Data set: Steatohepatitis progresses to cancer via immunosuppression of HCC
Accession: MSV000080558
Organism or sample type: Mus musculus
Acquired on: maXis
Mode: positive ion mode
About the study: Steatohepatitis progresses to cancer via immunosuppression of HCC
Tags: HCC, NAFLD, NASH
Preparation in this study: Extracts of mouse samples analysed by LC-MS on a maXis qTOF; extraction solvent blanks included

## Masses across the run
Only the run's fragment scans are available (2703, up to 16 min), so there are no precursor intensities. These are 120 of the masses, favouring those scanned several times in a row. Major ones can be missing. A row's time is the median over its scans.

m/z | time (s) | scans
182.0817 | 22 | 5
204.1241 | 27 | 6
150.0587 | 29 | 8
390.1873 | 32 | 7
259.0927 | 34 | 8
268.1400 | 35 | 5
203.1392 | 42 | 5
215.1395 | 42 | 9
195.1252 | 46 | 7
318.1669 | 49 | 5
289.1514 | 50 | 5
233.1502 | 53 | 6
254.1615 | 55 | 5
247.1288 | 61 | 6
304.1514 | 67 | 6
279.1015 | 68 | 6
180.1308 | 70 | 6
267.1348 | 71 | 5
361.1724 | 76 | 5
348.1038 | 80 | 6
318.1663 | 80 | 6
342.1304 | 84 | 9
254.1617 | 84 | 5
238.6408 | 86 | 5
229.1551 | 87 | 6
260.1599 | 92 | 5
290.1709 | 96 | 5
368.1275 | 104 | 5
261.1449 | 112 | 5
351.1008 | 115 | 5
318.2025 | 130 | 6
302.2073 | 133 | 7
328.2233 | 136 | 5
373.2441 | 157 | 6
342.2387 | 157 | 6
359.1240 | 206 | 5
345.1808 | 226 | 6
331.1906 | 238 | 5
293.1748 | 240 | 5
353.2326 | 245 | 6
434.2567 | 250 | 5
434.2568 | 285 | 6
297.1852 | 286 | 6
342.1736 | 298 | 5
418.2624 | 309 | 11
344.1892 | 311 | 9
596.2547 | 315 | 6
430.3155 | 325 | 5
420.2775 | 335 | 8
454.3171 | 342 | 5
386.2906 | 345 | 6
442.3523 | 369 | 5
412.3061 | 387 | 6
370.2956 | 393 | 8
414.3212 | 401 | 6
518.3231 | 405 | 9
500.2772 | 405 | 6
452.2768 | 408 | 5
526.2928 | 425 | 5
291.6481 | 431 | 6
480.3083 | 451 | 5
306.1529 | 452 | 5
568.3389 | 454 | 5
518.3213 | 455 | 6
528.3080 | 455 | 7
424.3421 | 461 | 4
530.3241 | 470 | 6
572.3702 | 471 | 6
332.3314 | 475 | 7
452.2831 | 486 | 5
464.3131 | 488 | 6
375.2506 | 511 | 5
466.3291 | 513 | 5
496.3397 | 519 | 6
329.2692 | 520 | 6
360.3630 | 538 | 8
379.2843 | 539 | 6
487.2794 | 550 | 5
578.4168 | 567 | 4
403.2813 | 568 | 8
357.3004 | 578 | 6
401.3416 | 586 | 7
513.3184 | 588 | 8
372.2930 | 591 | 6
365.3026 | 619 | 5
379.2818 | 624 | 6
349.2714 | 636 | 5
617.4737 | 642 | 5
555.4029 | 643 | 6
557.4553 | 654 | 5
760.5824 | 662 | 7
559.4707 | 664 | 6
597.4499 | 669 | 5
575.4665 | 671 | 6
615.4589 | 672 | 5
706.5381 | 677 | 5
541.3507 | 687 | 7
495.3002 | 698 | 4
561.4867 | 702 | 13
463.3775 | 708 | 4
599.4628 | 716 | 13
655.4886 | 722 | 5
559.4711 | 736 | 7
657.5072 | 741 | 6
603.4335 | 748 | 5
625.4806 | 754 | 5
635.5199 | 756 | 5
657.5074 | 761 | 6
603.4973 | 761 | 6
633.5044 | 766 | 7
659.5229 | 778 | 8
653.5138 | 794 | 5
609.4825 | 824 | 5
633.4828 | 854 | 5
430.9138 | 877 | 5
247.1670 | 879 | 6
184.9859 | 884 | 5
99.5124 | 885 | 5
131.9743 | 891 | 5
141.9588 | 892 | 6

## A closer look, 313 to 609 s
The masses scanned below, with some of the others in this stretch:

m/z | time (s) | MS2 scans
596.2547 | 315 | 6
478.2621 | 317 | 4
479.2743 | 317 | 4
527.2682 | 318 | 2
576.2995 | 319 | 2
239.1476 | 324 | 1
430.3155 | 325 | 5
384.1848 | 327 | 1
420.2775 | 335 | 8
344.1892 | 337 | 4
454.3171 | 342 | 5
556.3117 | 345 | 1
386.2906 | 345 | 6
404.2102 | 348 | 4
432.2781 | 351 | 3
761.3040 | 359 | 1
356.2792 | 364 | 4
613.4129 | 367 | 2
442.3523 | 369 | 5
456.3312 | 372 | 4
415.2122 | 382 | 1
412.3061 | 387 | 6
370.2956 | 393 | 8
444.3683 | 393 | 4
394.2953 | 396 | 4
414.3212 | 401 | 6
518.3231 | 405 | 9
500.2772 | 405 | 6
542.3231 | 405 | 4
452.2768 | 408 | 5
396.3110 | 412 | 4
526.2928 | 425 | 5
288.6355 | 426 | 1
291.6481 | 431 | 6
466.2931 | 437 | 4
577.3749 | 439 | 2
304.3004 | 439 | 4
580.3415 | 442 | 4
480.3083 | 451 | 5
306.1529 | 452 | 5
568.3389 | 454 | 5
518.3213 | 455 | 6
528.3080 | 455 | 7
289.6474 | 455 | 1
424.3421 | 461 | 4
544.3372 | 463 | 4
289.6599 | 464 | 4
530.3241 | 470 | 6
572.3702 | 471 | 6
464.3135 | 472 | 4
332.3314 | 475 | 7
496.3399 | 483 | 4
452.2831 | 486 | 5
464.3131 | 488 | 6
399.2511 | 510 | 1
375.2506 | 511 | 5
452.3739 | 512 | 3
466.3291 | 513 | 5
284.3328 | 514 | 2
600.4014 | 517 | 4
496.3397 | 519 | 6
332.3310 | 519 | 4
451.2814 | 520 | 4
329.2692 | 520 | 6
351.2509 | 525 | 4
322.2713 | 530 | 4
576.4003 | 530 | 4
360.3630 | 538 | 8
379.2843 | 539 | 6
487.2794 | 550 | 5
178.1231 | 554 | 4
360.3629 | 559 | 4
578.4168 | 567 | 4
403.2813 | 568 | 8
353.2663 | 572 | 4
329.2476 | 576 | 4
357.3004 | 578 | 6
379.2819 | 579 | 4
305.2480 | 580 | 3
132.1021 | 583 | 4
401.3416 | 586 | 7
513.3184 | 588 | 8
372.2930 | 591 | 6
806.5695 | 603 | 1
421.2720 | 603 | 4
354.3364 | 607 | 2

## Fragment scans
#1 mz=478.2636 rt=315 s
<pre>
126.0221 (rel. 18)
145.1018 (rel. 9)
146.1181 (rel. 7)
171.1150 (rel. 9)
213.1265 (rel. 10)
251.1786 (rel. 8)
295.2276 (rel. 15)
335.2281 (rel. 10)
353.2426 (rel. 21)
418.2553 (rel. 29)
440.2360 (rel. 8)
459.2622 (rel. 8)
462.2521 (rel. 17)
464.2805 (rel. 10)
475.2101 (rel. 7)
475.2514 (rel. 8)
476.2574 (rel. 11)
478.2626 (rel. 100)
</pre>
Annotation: Composition C26H40NO5S+; not identified further. Class: Steroids and steroid derivatives. This scan alone may not settle the call.
Peak formulas, by exact mass:
- m/z 478.2626 C26H40NO5S+ (precursor)
- m/z 418.2553 C24H36NO5+ (C2H4S lost)
- m/z 295.2276 C18H31O3+
- m/z 251.1786 C19H23+
- m/z 213.1265 C15H17O+
- m/z 171.1150 C13H15+
- m/z 146.1181 C7H16NO2+
- m/z 145.1018 C11H13+
- m/z 126.0221 C2H8NO3S+

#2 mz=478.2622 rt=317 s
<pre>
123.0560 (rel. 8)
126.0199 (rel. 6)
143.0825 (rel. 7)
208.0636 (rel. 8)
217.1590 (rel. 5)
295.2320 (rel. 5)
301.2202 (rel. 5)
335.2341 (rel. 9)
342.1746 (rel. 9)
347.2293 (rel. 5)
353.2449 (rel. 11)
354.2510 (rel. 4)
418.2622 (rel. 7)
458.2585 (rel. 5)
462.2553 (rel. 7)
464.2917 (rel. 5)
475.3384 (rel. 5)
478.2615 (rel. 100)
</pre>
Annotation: Tentative composition C26H40NO5S+. This scan alone may not settle the call.
Peak formulas, by exact mass:
- m/z 478.2615 C26H40NO5S+ (precursor)
- m/z 353.2449 C24H33O2+
- m/z 342.1746 C17H28NO4S+
- m/z 335.2341 C24H31O+
- m/z 301.2202 C17H33O2S+
- m/z 217.1590 C15H21O+
- m/z 208.0636 C7H14NO4S+
- m/z 126.0199 C5H4NO3+

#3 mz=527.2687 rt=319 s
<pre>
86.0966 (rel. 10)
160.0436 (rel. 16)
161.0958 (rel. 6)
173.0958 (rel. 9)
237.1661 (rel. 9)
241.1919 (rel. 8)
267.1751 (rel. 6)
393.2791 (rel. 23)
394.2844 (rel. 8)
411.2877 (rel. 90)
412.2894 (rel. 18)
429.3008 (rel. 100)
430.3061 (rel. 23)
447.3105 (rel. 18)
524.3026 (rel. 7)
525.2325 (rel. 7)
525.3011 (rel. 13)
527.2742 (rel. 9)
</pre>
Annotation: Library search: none. Formula: undetermined. Losses from the precursor: SO3 to 447.3105. Fragments with one fitting formula: 86.0966 C5H12N+.

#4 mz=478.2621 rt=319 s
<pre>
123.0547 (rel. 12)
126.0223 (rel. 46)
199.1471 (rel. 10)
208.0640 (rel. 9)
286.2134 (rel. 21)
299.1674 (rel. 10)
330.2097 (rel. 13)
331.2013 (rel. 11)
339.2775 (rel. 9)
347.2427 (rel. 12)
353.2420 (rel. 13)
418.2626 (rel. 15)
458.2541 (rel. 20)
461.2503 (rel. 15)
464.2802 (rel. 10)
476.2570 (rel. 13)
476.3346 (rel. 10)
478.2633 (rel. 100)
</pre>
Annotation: Composition C26H40NO5S+; not identified further. This scan alone may not settle the call.
Peak formulas, by exact mass:
- m/z 478.2633 C26H40NO5S+ (precursor)
- m/z 347.2427 C22H35OS+
- m/z 330.2097 C17H32NO3S+
- m/z 299.1674 C16H27O3S+
- m/z 208.0640 C7H14NO4S+
- m/z 199.1471 C15H19+
- m/z 126.0223 C2H8NO3S+

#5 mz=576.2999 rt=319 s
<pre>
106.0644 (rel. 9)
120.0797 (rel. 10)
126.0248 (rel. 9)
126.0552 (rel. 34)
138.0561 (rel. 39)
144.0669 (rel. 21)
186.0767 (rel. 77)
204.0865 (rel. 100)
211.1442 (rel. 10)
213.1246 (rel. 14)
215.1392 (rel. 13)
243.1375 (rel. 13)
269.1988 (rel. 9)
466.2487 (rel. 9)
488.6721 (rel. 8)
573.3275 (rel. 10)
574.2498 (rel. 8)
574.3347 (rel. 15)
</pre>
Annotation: Tentative composition C27H46NO12+.
Peak formulas, by exact mass:
- m/z 243.1375 C16H19O2+
- m/z 204.0865 C8H14NO5+
- m/z 186.0767 C8H12NO4+
- m/z 144.0669 C6H10NO3+
- m/z 138.0561 C7H8NO2+
- m/z 126.0552 C6H8NO2+
- m/z 120.0797 C8H10N+
- m/z 106.0644 C7H8N+

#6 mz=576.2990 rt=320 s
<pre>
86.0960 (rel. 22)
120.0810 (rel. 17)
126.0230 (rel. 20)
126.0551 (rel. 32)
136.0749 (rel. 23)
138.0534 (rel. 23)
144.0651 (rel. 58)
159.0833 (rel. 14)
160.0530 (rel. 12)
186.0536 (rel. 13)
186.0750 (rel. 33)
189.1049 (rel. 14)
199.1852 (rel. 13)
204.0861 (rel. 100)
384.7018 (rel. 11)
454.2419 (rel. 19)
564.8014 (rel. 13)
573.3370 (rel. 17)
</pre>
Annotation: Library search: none. Formula: undetermined. Fragments with one fitting formula: 120.0810 C8H10N+, 86.0960 C5H12N+. Commonly read as 120.0810 (phenylalanine immonium), 86.0960 (leucine or isoleucine immonium), though other structures fit.

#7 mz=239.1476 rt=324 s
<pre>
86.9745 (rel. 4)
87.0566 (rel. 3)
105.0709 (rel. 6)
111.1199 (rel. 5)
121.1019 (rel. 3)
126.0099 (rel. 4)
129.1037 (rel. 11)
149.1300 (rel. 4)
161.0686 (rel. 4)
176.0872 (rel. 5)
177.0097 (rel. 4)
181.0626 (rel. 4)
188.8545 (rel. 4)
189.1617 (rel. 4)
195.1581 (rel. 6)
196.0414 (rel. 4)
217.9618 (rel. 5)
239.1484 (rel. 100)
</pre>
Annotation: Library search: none. Formula: undetermined. Losses from the precursor: CO2 to 195.1581. Fragments with one fitting formula: 129.1037 C6H13N2O+, 121.1019 C9H13+, 87.0566 C3H7N2O+.

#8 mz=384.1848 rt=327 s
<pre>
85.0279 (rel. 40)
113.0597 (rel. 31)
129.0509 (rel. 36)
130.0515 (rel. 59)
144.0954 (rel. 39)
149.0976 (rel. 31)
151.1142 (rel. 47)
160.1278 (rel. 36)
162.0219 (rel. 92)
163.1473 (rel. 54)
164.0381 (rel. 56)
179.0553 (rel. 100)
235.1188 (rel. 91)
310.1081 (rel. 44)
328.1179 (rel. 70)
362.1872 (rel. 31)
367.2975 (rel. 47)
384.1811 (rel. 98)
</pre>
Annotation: Tentative composition C19H30NO5S+. This ion alone may not settle the call.
Peak formulas, by exact mass:
- m/z 384.1811 C19H30NO5S+ (precursor)
- m/z 328.1179 C15H22NO5S+ (C4H8 lost)
- m/z 310.1081 C15H20NO4S+ (C4H10O lost)
- m/z 164.0381 C5H10NO3S+
- m/z 163.1473 C12H19+
- m/z 162.0219 C5H8NO3S+
- m/z 149.0976 C7H17OS+
- m/z 113.0597 C6H9O2+
- m/z 85.0279 C4H5O2+

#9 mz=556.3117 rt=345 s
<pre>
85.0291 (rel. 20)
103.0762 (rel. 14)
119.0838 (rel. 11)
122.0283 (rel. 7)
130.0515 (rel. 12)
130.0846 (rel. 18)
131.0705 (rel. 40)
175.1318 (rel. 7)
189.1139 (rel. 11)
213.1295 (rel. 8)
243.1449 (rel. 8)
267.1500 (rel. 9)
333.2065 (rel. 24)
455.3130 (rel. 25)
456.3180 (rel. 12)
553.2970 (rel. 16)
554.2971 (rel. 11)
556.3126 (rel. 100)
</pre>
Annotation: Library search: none. Formula: undetermined. Fragments with one fitting formula: 85.0291 C4H5O2+.

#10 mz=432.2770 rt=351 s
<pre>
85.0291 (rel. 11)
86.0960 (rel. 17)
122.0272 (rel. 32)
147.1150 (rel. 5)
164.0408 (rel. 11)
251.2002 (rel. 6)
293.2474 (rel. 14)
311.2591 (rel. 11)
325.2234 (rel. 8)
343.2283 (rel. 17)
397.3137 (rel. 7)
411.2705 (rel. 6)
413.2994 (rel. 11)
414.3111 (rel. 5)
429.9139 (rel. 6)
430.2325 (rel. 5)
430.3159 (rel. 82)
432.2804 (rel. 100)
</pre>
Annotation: Tentative composition C22H42NO5S+. The call may need more than this one scan.

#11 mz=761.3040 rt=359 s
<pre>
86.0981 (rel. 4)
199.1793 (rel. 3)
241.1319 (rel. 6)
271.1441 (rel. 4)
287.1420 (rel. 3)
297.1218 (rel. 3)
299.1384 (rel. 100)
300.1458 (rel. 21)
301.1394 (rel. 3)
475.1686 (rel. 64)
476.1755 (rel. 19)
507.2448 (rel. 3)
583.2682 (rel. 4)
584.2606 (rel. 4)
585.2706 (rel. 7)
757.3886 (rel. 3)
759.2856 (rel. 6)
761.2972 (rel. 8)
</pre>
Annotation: [M+H]+ of C39H44N4O12; a weak lead is Bilirubin glucuronide, C=CC1=C(C)C(=Cc2[nH]c(Cc3[nH]c(C=C4NC(=O)C(C)=C4C=C)c(C)c3CCC(=O)O)c(CCC(=O)OC3OC(C(=O)O)C(O)C(O)C3O)c2C)NC1=O or something close to it.
Peak formulas, by exact mass:
- m/z 761.2972 C39H45N4O12+ (precursor)
- m/z 585.2706 C33H37N4O6+
- m/z 476.1755 C20H30NO12+
- m/z 300.1458 C14H22NO6+
- m/z 299.1384 C17H19N2O3+
- m/z 241.1319 C15H17N2O+
Possible structures for C39H44N4O12 [M+H]+ (probability):
- Bilirubin glucuronide, C=CC1=C(C)C(=Cc2[nH]c(Cc3[nH]c(C=C4NC(=O)C(C)=C4C=C)c(C)c3CCC(=O)O)c(CCC(=O)OC3OC(C(=O)O)C(O)C(O)C3O)c2C)NC1=O: 0.23
- mono(glucosyluronic acid)bilirubin, C=CC1=C(C)C(=Cc2[nH]c(Cc3[nH]c(C=C4NC(=O)C(C)=C4C=C)c(C)c3CCC(=O)OC3OC(C(=O)O)C(O)C(O)C3O)c(CCC(=O)O)c2C)NC1=O: 0.21
- C=CC1=C(C)C(=Cc2[nH]c(Cc3[nH]c(C=C4NC(=O)C(C)=C4C=C)c(C)c3CCC(=O)O)c(CCC(=O)OC3C(O)C(O)OC(C(=O)O)C3O)c2C)NC1=O: 0.03
- C=CC1=C(C)C(=Cc2[nH]c(Cc3[nH]c(C=C4NC(=O)C(C)=C4C=C)c(C)c3CCC(=O)O)c(CCC(=O)OC3C(O)OC(C(=O)O)C(O)C3O)c2C)NC1=O: 0.03
- none of these: 0.50

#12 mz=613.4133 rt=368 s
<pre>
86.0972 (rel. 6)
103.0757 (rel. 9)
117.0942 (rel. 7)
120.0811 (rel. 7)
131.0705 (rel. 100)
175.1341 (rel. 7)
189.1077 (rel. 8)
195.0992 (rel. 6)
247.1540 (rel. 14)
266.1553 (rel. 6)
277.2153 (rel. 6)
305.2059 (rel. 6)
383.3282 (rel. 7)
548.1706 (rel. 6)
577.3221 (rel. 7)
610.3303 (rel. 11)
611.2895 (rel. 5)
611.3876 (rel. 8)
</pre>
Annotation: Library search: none. Formula: undetermined. Fragments with one fitting formula: 120.0811 C8H10N+, 86.0972 C5H12N+.

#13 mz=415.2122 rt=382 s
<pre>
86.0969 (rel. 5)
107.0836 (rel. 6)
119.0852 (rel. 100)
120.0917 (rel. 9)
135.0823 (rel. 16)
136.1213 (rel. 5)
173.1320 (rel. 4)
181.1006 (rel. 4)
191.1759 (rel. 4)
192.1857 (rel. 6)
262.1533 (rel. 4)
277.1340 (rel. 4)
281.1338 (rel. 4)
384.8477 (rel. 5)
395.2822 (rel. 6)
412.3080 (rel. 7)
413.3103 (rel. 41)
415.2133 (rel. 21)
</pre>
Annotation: Ion C24H31O6+, likely [M+H]+ of C24H30O6; structure open.
Peak formulas, by exact mass:
- m/z 415.2133 C24H31O6+ (precursor)
- m/z 281.1338 C22H17+
- m/z 181.1006 C14H13+
- m/z 173.1320 C13H17+
- m/z 119.0852 C9H11+

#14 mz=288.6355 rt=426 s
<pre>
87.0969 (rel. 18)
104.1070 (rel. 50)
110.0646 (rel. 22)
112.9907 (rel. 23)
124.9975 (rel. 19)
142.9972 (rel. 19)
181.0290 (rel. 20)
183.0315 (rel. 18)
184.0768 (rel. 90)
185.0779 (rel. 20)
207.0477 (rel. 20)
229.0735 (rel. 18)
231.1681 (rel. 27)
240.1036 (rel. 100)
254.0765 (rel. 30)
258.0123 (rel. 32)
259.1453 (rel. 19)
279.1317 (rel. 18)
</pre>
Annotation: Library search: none. Formula: undetermined.

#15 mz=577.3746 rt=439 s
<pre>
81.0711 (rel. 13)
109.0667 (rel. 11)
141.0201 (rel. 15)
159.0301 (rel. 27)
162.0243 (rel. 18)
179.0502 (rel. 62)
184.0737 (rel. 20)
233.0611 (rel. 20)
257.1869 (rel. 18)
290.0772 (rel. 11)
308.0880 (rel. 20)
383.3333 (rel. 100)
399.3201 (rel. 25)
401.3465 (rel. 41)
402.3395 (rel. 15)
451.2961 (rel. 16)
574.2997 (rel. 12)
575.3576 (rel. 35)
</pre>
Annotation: Tentative composition C33H53O8+.
Peak formulas, by exact mass:
- m/z 383.3333 C27H43O+
- m/z 233.0611 C16H9O2+
- m/z 179.0502 C13H7O+
- m/z 159.0301 C6H7O5+
- m/z 81.0711 C6H9+

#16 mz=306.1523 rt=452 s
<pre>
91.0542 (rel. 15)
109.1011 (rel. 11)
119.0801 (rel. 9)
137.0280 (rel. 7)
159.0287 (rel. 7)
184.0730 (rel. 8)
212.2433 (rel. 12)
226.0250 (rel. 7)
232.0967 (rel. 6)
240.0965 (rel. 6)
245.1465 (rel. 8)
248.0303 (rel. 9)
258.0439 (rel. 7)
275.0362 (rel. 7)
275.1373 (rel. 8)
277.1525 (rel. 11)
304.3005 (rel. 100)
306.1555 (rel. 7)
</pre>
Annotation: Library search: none. Formula: undetermined. Fragments with one fitting formula: 119.0801 C4H11N2O2+.

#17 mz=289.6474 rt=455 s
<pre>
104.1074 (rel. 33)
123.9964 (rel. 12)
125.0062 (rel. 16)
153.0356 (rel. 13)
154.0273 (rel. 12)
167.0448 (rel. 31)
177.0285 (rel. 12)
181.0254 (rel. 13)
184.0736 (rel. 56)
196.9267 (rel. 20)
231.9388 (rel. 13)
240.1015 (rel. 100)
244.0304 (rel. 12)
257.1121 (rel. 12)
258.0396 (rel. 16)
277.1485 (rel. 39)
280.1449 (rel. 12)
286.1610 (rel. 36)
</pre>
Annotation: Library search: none. Formula: undetermined.

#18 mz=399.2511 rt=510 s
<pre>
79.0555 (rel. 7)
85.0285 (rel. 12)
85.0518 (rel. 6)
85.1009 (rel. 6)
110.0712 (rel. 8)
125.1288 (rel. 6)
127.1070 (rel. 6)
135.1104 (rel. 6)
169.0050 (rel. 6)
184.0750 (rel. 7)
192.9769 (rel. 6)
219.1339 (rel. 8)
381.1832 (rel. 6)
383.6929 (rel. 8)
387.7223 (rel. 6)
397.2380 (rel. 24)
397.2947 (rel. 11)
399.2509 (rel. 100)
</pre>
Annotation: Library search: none. Formula: undetermined. Fragments with one fitting formula: 85.1009 C6H13+, 85.0285 C4H5O2+, 79.0555 C6H7+.

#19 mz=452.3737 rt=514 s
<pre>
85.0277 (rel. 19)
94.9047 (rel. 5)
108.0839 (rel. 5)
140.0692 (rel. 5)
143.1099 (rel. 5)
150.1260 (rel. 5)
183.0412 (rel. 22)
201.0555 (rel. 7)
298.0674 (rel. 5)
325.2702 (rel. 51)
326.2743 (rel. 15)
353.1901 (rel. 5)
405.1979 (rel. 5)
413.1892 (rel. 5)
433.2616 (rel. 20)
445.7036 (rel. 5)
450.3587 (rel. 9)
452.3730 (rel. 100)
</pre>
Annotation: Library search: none. Formula: undetermined.

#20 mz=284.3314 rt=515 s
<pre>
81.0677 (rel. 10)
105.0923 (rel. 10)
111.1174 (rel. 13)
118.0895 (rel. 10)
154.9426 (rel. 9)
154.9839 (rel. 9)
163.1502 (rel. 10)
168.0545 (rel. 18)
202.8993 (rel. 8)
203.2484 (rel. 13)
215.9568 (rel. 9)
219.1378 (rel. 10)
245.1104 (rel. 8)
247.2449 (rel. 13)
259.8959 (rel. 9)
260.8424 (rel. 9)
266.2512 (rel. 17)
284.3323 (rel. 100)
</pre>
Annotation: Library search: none. Formula: undetermined.

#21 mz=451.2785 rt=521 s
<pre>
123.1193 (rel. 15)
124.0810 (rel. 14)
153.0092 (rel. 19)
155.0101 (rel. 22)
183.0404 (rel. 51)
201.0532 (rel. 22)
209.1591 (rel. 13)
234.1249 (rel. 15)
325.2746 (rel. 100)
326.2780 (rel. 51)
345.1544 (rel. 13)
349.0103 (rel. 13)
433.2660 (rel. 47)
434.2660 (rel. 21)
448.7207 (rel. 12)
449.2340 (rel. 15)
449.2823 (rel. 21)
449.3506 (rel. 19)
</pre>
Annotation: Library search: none. Formula: undetermined. Losses from the precursor: H2O to 433.2660.

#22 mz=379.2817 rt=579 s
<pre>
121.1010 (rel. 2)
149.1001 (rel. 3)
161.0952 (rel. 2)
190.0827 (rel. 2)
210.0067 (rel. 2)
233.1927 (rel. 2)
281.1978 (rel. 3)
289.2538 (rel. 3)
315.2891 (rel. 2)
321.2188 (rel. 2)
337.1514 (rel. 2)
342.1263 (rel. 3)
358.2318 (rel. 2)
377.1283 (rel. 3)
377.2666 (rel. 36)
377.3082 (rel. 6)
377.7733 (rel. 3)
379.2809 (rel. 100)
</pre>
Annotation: Composition C21H40NaO4+; not identified further. This ion alone may not settle the call.

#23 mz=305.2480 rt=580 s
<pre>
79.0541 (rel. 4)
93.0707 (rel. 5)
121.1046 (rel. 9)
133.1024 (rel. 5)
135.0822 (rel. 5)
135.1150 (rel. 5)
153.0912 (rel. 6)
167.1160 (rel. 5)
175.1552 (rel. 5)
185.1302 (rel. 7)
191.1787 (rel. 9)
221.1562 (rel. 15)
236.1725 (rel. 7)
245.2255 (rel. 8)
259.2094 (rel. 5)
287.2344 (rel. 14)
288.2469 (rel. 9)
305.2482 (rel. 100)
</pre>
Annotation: Composition C20H33O2+; not identified further.
Peak formulas, by exact mass:
- m/z 305.2482 C20H33O2+ (precursor)
- m/z 287.2344 C20H31O+ (H2O lost)
- m/z 245.2255 C18H29+ (C2H4O2 lost)
- m/z 191.1787 C14H23+
- m/z 153.0912 C9H13O2+
- m/z 133.1024 C10H13+
- m/z 93.0707 C7H9+
- m/z 79.0541 C6H7+

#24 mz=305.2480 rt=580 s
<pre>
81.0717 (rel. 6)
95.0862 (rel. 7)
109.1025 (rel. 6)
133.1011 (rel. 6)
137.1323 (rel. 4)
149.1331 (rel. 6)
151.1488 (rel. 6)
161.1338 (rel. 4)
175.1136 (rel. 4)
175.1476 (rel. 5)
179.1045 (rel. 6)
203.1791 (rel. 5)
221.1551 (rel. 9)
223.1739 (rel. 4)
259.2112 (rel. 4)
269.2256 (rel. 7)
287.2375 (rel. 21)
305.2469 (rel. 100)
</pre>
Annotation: Tentatively the lipid FA 20:4 (C20H32O2, [M+H]+).
Peak formulas, by exact mass:
- m/z 305.2469 C20H33O2+ (precursor)
- m/z 287.2375 C20H31O+ (H2O lost)
- m/z 269.2256 C20H29+ (2 H2O lost)
- m/z 221.1551 C14H21O2+ (C6H12 lost)
- m/z 203.1791 C15H23+
- m/z 175.1476 C13H19+
- m/z 161.1338 C12H17+
- m/z 151.1488 C11H19+
- m/z 149.1331 C11H17+
- m/z 137.1323 C10H17+
- m/z 133.1011 C10H13+
- m/z 109.1025 C8H13+
- m/z 95.0862 C7H11+

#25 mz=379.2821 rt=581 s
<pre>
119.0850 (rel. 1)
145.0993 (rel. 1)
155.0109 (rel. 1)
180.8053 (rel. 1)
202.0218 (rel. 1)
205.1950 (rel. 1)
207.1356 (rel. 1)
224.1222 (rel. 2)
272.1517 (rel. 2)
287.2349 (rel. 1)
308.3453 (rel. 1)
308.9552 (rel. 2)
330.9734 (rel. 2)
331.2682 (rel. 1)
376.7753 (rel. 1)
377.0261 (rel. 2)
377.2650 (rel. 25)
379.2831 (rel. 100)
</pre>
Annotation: Composition C21H40NaO4+; not identified further. This ion alone may not settle the call.

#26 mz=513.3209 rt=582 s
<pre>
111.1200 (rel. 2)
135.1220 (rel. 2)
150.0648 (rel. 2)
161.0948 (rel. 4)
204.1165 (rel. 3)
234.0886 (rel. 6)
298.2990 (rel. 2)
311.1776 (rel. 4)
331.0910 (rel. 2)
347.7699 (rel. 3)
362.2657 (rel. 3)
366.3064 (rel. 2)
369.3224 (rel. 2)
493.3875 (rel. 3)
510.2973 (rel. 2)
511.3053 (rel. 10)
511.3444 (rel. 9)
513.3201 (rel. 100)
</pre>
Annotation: Tentative composition C29H46NaO6+. This scan alone may not settle the call.

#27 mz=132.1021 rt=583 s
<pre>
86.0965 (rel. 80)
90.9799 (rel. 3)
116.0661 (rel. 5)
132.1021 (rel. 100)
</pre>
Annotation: Ion C6H14NO2+, likely [M+H]+ of C6H13NO2; structure open. Class: Carboxylic acids and derivatives.
Peak formulas, by exact mass:
- m/z 132.1021 C6H14NO2+ (precursor)
- m/z 86.0965 C5H12N+ (CH2O2 lost)

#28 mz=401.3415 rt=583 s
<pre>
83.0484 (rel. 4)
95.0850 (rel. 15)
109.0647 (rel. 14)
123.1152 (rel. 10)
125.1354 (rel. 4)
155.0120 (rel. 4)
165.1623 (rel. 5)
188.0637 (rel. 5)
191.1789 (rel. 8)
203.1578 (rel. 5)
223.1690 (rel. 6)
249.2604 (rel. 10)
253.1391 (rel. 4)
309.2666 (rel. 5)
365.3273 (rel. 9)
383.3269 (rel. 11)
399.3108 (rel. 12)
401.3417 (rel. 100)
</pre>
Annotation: Composition C27H45O2+; not identified further.

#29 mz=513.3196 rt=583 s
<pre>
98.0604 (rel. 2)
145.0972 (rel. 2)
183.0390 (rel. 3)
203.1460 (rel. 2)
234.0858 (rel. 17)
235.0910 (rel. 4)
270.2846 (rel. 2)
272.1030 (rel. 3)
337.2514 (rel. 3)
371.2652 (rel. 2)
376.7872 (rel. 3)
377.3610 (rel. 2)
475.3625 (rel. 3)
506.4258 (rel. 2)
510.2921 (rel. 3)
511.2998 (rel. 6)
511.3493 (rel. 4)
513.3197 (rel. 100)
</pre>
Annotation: Tentative composition C29H46NaO6+. This scan alone may not settle the call.

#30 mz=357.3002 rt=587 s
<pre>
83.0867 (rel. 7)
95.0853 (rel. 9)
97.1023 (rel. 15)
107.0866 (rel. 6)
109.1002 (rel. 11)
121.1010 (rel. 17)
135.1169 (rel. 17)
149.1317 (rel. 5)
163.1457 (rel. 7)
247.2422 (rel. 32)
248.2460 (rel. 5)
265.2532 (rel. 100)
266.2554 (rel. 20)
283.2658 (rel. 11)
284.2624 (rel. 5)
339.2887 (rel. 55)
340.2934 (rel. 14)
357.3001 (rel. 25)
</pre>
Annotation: C21H40O4, [M+H]+: MG 18:1 or an isomer (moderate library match).
Peak formulas, by exact mass:
- m/z 357.3001 C21H41O4+ (precursor)
- m/z 339.2887 C21H39O3+ (H2O lost)
- m/z 283.2658 C18H35O2+ (C3H6O2 lost)
- m/z 265.2532 C18H33O+ (C3H8O3 lost)
- m/z 247.2422 C18H31+
- m/z 149.1317 C11H17+
- m/z 135.1169 C10H15+
- m/z 121.1010 C9H13+
- m/z 109.1002 C8H13+
- m/z 107.0866 C8H11+
- m/z 97.1023 C7H13+
- m/z 95.0853 C7H11+
- m/z 83.0867 C6H11+

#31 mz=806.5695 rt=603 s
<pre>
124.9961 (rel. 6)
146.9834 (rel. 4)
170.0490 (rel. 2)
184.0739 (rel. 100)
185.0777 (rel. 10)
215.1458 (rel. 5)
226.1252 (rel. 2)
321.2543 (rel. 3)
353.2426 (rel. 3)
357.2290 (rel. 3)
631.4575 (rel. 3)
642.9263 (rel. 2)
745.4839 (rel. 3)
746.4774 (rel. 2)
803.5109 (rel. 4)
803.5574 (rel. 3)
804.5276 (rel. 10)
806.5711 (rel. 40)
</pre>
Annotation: Ion C46H81NO8P+, likely [M+H]+ of C46H80NO8P; structure open.
Peak formulas, by exact mass:
- m/z 806.5711 C46H81NO8P+ (precursor)
- m/z 146.9834 C4H4O4P+

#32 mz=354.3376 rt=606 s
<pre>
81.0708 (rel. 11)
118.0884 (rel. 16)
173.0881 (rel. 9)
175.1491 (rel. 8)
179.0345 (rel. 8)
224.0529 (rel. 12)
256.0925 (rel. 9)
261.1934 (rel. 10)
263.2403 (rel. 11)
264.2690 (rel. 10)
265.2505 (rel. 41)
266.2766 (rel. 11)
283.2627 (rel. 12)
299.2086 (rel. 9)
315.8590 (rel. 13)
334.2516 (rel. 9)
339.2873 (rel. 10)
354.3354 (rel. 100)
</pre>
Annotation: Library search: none. Formula: undetermined. Fragments with one fitting formula: 81.0708 C6H9+.

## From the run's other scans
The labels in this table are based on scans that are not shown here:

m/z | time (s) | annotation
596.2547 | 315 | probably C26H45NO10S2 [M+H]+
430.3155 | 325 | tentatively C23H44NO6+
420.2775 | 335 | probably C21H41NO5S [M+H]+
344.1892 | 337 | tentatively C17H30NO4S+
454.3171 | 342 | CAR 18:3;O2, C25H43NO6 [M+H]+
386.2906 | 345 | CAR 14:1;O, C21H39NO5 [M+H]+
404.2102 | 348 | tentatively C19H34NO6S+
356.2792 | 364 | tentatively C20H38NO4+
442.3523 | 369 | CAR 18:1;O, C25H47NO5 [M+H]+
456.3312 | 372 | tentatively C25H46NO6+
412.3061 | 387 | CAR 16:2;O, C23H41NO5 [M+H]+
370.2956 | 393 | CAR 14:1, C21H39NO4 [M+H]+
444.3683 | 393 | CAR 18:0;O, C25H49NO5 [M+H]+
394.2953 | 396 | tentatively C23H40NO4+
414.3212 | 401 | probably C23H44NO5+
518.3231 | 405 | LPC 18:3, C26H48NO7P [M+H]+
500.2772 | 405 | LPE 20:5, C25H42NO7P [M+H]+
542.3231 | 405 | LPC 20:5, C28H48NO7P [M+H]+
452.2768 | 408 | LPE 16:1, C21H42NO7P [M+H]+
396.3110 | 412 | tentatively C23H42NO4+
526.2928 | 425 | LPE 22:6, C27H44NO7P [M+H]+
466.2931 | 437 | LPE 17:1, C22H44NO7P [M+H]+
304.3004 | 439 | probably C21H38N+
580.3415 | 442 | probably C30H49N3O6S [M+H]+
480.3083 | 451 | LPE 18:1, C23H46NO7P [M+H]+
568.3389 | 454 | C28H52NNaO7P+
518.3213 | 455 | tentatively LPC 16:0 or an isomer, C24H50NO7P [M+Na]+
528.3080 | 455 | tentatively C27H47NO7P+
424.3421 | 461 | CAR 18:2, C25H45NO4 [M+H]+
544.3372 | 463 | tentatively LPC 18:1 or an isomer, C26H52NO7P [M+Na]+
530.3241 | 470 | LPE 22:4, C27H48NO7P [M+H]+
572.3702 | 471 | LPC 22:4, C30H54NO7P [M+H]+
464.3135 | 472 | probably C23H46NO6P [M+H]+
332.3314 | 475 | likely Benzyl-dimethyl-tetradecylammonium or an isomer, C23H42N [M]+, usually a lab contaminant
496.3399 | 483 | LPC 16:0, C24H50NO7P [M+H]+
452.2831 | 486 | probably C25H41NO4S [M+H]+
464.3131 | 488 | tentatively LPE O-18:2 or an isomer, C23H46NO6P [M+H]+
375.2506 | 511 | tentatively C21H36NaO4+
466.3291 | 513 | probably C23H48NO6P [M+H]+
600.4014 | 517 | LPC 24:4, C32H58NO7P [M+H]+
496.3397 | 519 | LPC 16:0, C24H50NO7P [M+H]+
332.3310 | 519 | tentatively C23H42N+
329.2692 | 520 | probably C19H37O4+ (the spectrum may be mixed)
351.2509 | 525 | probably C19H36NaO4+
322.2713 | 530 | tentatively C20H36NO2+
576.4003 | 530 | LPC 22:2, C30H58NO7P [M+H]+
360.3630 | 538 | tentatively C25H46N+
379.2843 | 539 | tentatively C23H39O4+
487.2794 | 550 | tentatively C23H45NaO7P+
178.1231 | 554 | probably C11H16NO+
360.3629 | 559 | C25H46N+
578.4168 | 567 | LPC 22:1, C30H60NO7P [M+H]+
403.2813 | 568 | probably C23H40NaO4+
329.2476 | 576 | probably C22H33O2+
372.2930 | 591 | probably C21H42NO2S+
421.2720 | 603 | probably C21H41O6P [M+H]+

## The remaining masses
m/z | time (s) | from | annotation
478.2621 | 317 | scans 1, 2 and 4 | probably C26H40NO5S+
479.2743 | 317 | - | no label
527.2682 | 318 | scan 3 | no label
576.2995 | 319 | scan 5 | tentatively C27H46NO12+
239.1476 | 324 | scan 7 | no label
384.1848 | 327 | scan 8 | tentatively C19H30NO5S+
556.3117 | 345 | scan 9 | no label
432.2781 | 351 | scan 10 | tentatively C22H42NO5S+
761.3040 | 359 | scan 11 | tentatively Bilirubin glucuronide or an isomer, C39H44N4O12 [M+H]+
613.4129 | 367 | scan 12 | no label
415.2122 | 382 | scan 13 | probably C24H30O6 [M+H]+
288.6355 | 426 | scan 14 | no label
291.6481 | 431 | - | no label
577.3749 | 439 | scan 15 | tentatively C33H53O8+
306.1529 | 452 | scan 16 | no label
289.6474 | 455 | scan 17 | no label
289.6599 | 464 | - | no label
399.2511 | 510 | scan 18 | no label
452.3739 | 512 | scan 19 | no label
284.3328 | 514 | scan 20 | no label
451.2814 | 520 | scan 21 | no label
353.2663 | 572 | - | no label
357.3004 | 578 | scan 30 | tentatively MG 18:1 or an isomer, C21H40O4 [M+H]+
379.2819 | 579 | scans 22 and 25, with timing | probably [M+Na]+ of the molecule that gives 357.3004 (tentatively MG 18:1 or an isomer)
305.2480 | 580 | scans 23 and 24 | tentatively FA 20:4, C20H32O2 [M+H]+
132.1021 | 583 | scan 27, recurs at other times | probably C6H13NO2 [M+H]+ (perhaps background, or a peak's tail)
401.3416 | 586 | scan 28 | probably C27H45O2+
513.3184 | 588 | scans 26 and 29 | tentatively C29H46NaO6+
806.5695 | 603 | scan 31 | probably C46H80NO8P [M+H]+
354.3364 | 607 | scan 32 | no label

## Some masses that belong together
- At 578 s, 2 masses probably come from one molecule, tentatively MG 18:1 or an isomer (C21H40O4): 357.3004 [M+H]+ and 379.2819 [M+Na]+.